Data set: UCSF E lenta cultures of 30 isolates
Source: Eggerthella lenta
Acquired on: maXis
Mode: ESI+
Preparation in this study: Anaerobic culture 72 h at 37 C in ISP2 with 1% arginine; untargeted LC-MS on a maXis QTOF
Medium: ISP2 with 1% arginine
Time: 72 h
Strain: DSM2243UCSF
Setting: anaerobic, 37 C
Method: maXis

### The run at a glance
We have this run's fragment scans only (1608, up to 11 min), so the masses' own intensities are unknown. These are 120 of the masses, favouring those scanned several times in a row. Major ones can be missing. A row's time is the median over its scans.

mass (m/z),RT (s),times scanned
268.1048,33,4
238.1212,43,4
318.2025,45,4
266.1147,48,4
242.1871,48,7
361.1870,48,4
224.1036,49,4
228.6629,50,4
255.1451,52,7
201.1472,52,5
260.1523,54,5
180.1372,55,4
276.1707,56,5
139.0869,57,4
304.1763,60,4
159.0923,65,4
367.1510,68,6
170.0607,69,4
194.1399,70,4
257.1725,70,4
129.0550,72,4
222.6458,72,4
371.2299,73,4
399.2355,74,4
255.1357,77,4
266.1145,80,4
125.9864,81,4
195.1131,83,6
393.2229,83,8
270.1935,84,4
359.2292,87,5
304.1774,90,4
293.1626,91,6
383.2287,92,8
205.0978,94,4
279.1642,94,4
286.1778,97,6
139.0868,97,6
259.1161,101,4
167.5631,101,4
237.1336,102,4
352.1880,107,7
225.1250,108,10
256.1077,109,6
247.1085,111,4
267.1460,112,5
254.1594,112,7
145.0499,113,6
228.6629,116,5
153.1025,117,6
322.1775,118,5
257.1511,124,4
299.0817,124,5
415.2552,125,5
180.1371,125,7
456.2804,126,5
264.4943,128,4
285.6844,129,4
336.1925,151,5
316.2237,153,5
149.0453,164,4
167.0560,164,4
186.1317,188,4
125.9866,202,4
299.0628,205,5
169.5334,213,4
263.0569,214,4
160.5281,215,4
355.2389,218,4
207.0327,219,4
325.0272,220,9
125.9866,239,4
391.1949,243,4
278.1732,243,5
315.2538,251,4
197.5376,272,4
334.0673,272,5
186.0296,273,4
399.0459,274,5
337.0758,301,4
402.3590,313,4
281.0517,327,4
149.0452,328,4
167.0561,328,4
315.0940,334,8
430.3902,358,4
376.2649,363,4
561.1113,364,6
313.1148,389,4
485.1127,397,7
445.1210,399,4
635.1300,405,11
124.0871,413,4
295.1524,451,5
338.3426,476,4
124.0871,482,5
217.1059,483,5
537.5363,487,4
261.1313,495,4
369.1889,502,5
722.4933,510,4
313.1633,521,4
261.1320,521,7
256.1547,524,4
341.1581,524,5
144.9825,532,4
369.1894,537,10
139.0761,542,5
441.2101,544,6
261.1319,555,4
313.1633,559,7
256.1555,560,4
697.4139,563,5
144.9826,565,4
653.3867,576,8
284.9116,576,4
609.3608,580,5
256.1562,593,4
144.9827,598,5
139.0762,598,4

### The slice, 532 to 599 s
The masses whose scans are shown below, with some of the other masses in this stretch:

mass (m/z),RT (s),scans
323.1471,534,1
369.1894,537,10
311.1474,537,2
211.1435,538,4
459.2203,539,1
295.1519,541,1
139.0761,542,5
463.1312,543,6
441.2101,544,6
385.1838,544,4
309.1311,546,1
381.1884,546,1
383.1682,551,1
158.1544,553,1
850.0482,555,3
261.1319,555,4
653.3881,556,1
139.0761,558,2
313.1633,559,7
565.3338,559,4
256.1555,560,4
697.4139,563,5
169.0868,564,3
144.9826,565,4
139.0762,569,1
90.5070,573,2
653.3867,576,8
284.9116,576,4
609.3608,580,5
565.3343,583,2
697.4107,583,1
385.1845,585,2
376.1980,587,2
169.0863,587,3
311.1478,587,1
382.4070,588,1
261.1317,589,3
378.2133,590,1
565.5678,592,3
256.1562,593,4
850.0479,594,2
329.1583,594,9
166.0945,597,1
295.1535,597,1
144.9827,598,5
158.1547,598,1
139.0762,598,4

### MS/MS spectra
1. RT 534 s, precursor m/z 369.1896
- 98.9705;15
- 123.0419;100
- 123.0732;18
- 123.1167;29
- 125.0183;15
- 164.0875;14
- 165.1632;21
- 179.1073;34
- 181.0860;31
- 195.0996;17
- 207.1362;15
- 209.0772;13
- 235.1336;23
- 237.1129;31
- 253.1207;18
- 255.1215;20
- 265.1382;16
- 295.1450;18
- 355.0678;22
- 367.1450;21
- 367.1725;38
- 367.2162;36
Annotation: Losses from the precursor: C6H10O5 to 207.1362. Small ions: 123.1167 C9H15+.

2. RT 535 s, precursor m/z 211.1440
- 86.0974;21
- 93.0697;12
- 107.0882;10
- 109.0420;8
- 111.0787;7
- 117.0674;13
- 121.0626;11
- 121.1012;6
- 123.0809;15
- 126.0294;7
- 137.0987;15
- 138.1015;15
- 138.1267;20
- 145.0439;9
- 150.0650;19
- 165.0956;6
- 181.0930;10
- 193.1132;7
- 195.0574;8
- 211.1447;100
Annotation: Ion formula probably C11H19N2O2+.

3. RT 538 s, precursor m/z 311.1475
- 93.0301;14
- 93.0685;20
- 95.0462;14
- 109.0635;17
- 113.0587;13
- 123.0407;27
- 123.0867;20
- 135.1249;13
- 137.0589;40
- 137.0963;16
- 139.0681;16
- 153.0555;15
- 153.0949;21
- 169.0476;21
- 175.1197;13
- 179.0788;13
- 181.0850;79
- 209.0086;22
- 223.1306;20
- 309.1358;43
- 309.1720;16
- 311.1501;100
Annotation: No confident match or formula.

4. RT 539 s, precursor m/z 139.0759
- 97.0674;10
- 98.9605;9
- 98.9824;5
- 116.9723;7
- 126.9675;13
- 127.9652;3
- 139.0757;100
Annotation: Ion formula probably C8H11O2+. This scan alone may not settle the call.

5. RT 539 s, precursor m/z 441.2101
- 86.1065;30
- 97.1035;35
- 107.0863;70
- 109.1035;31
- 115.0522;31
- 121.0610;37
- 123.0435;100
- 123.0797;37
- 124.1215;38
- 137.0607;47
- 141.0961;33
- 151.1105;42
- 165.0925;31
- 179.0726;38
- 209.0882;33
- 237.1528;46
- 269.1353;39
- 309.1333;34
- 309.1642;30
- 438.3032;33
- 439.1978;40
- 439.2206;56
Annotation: Small ions: 137.0607 C8H9O2+, 107.0863 C8H11+.

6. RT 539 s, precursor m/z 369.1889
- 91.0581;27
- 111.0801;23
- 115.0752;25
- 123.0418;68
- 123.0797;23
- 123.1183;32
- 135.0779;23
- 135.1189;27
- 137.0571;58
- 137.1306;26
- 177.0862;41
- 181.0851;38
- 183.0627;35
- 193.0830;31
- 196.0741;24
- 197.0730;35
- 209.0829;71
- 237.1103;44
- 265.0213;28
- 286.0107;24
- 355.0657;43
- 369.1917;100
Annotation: Ion formula probably C19H29O7+. The call may need more than this one scan. Some main peaks are unassigned, so the spectrum may be mixed.

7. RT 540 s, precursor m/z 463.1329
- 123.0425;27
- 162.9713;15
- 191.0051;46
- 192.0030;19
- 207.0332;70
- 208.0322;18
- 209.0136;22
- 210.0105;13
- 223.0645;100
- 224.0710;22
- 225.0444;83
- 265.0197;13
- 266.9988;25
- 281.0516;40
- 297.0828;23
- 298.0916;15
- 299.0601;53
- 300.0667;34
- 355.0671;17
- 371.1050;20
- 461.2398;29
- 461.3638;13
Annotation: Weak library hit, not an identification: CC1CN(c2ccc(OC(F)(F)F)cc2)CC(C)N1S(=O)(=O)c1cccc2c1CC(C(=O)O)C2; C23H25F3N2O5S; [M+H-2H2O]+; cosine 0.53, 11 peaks.

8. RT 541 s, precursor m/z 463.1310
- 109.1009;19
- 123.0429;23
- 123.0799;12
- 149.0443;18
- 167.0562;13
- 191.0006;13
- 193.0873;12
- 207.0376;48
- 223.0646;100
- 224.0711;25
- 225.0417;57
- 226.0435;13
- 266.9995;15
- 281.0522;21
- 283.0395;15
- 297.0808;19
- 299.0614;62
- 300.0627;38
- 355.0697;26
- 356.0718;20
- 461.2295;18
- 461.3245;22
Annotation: Small ions: 109.1009 C8H13+. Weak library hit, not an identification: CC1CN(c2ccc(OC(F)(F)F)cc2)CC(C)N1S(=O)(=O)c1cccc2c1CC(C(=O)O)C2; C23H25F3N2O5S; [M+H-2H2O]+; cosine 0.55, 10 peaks.

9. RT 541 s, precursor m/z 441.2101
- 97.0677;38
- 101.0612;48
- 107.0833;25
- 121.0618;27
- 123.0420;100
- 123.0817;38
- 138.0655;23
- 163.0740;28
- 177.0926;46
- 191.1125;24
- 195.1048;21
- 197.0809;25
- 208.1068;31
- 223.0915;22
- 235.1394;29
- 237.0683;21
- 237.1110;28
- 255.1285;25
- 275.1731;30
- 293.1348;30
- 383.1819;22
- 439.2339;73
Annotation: Small ions: 123.0817 C8H11O+.

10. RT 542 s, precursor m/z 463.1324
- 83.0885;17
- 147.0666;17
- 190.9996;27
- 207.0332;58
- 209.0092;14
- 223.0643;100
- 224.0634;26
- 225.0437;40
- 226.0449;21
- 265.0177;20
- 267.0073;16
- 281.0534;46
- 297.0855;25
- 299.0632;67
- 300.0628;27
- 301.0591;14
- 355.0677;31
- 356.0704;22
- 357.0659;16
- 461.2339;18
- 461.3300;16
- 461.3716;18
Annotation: Unknown.

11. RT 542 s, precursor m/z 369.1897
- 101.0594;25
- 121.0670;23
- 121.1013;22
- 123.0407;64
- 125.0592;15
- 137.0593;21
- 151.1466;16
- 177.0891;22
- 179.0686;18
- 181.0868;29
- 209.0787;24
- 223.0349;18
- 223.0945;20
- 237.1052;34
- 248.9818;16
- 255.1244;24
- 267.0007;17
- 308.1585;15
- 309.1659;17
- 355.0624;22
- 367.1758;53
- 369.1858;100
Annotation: Small ions: 121.1013 C9H13+.

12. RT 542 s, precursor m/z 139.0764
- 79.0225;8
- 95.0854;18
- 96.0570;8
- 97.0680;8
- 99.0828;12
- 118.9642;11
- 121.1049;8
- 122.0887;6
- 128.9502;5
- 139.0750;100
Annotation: The ion is C8H11O2+. This scan alone may not settle the call.

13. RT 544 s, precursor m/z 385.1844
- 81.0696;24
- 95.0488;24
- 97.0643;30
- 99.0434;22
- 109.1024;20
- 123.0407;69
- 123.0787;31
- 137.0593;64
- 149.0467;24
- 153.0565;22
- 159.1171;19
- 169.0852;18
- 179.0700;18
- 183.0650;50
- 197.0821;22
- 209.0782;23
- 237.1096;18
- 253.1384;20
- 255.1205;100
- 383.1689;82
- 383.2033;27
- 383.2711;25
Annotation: Small ions: 159.1171 C12H15+, 109.1024 C8H13+, 81.0696 C6H9+.

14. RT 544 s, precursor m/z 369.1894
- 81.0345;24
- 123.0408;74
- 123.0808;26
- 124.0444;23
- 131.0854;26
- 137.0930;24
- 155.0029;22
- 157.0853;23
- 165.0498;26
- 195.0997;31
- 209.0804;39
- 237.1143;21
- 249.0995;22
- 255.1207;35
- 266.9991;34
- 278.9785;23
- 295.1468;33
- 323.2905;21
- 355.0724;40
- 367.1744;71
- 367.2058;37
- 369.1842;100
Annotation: Small ions: 131.0854 C10H11+, 81.0345 C5H5O+.

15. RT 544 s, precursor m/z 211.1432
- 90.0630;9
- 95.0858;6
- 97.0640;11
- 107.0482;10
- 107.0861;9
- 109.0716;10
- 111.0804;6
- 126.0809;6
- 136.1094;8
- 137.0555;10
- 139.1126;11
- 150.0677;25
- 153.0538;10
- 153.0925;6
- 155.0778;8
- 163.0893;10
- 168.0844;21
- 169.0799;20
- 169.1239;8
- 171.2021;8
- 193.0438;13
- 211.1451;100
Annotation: Ion formula probably C11H19N2O2+. This scan alone may not settle the call.

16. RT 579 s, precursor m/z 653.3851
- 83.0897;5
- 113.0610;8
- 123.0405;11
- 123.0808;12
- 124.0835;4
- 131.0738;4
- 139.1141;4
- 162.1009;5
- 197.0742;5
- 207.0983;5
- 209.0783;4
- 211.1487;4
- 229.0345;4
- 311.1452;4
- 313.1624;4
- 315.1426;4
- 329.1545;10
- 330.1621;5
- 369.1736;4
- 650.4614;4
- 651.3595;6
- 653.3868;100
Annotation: No annotation.

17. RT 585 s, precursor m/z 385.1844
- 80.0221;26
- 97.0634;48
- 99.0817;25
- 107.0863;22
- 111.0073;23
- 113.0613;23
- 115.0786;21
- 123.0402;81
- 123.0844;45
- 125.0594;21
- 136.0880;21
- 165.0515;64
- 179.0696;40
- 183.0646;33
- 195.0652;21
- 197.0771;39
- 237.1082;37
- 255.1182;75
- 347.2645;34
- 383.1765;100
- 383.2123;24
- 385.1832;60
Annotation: Small ions: 111.0073 C5H3O3+, 107.0863 C8H11+.

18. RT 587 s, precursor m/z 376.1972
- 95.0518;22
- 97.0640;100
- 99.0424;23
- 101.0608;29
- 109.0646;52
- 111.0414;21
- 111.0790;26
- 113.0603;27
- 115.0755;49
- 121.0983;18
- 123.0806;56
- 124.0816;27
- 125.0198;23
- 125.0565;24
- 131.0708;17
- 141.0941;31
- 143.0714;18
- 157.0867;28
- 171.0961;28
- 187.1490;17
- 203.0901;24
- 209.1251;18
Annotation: Ion formula probably C17H30NO8+.

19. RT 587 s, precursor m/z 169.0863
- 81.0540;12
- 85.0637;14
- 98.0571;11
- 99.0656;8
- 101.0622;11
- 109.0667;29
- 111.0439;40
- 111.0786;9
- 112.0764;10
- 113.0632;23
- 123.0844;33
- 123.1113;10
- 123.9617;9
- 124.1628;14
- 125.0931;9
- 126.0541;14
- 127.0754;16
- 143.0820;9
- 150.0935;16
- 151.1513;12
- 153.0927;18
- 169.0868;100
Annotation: The ion is C9H13O3+.

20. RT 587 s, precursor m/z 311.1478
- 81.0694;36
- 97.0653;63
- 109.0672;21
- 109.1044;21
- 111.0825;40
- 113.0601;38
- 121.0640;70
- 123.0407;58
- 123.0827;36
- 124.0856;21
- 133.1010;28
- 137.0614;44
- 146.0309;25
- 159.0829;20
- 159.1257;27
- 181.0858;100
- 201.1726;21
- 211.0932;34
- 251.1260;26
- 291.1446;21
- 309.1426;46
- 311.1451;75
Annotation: Ion formula probably C14H24NaO6+. This scan alone may not settle the call.
Annotated peaks:
81.0694 = C6H9+
97.0653 = C6H9O+
113.0601 = C6H9O2+
121.0640 = C8H9O+
133.1010 = C10H13+
181.0858 = C10H13O3+
211.0932 = C9H16NaO4+
251.1260 = C12H20NaO4+ (C2H4O2 lost)

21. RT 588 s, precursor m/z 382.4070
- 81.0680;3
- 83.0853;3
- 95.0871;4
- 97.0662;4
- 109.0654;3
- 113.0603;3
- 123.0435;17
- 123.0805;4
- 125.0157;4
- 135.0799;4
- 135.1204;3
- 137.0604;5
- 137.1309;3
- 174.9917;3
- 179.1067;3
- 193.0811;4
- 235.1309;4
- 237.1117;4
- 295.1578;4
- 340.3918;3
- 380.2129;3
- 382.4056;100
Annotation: Small ions: 113.0603 C6H9O2+, 109.0654 C7H9O+, 83.0853 C6H11+.

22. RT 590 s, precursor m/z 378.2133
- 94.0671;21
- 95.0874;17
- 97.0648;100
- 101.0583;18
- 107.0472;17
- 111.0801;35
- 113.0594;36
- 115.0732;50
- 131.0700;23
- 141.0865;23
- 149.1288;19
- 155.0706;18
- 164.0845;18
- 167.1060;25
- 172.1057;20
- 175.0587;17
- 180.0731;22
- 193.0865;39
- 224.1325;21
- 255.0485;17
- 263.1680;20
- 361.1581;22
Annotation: Ion formula probably C17H32NO8+.

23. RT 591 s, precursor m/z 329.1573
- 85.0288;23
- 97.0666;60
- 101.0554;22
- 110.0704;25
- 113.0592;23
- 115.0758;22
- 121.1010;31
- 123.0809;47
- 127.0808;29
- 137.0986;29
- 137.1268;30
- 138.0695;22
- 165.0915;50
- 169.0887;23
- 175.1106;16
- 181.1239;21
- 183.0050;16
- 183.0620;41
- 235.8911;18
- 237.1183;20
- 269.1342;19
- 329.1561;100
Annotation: Ion formula probably C14H26NaO7+. This ion alone may not settle the call.

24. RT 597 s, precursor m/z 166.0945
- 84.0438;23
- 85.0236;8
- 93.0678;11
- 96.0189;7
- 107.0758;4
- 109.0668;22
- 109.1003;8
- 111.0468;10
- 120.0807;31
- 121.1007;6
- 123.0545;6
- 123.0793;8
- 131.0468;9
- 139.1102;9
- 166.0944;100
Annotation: Small ions: 84.0438 C4H6NO+.

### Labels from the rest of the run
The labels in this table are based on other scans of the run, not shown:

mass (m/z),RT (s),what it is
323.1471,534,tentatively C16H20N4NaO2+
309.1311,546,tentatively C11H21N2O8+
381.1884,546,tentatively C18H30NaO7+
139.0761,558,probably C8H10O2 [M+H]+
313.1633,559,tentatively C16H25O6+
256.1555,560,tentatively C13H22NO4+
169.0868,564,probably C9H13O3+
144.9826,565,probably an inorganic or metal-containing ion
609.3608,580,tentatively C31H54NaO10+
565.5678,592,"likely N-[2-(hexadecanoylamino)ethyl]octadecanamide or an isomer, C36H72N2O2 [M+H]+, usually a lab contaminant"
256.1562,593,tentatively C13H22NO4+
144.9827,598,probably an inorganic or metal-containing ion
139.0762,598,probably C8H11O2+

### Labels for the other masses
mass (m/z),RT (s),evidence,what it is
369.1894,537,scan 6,tentatively C19H29O7+ (the spectrum may be mixed)
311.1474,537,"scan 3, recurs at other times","not assigned (perhaps background, or a peak's tail)"
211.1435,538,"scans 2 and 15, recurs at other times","tentatively C11H19N2O2+ (perhaps background, or a peak's tail)"
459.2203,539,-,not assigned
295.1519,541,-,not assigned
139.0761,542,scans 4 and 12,tentatively C8H11O2+
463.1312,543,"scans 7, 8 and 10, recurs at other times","not assigned (perhaps background, or a peak's tail)"
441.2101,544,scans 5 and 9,not assigned
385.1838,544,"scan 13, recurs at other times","not assigned (perhaps background, or a peak's tail)"
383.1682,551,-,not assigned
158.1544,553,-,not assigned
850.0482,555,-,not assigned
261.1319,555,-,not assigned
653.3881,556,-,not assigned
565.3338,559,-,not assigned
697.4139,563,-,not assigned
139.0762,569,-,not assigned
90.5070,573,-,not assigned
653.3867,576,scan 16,not assigned
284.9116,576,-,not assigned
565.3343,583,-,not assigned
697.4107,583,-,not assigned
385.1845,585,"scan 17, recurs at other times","not assigned (perhaps background, or a peak's tail)"
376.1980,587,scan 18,tentatively C17H30NO8+
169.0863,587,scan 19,probably C9H13O3+
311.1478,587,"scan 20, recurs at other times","tentatively C14H24NaO6+ (perhaps background, or a peak's tail)"
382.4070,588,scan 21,not assigned
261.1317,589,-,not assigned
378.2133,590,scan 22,tentatively C17H32NO8+
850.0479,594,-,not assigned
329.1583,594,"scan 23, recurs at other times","tentatively C14H26NaO7+ (perhaps background, or a peak's tail)"
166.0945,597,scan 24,not assigned
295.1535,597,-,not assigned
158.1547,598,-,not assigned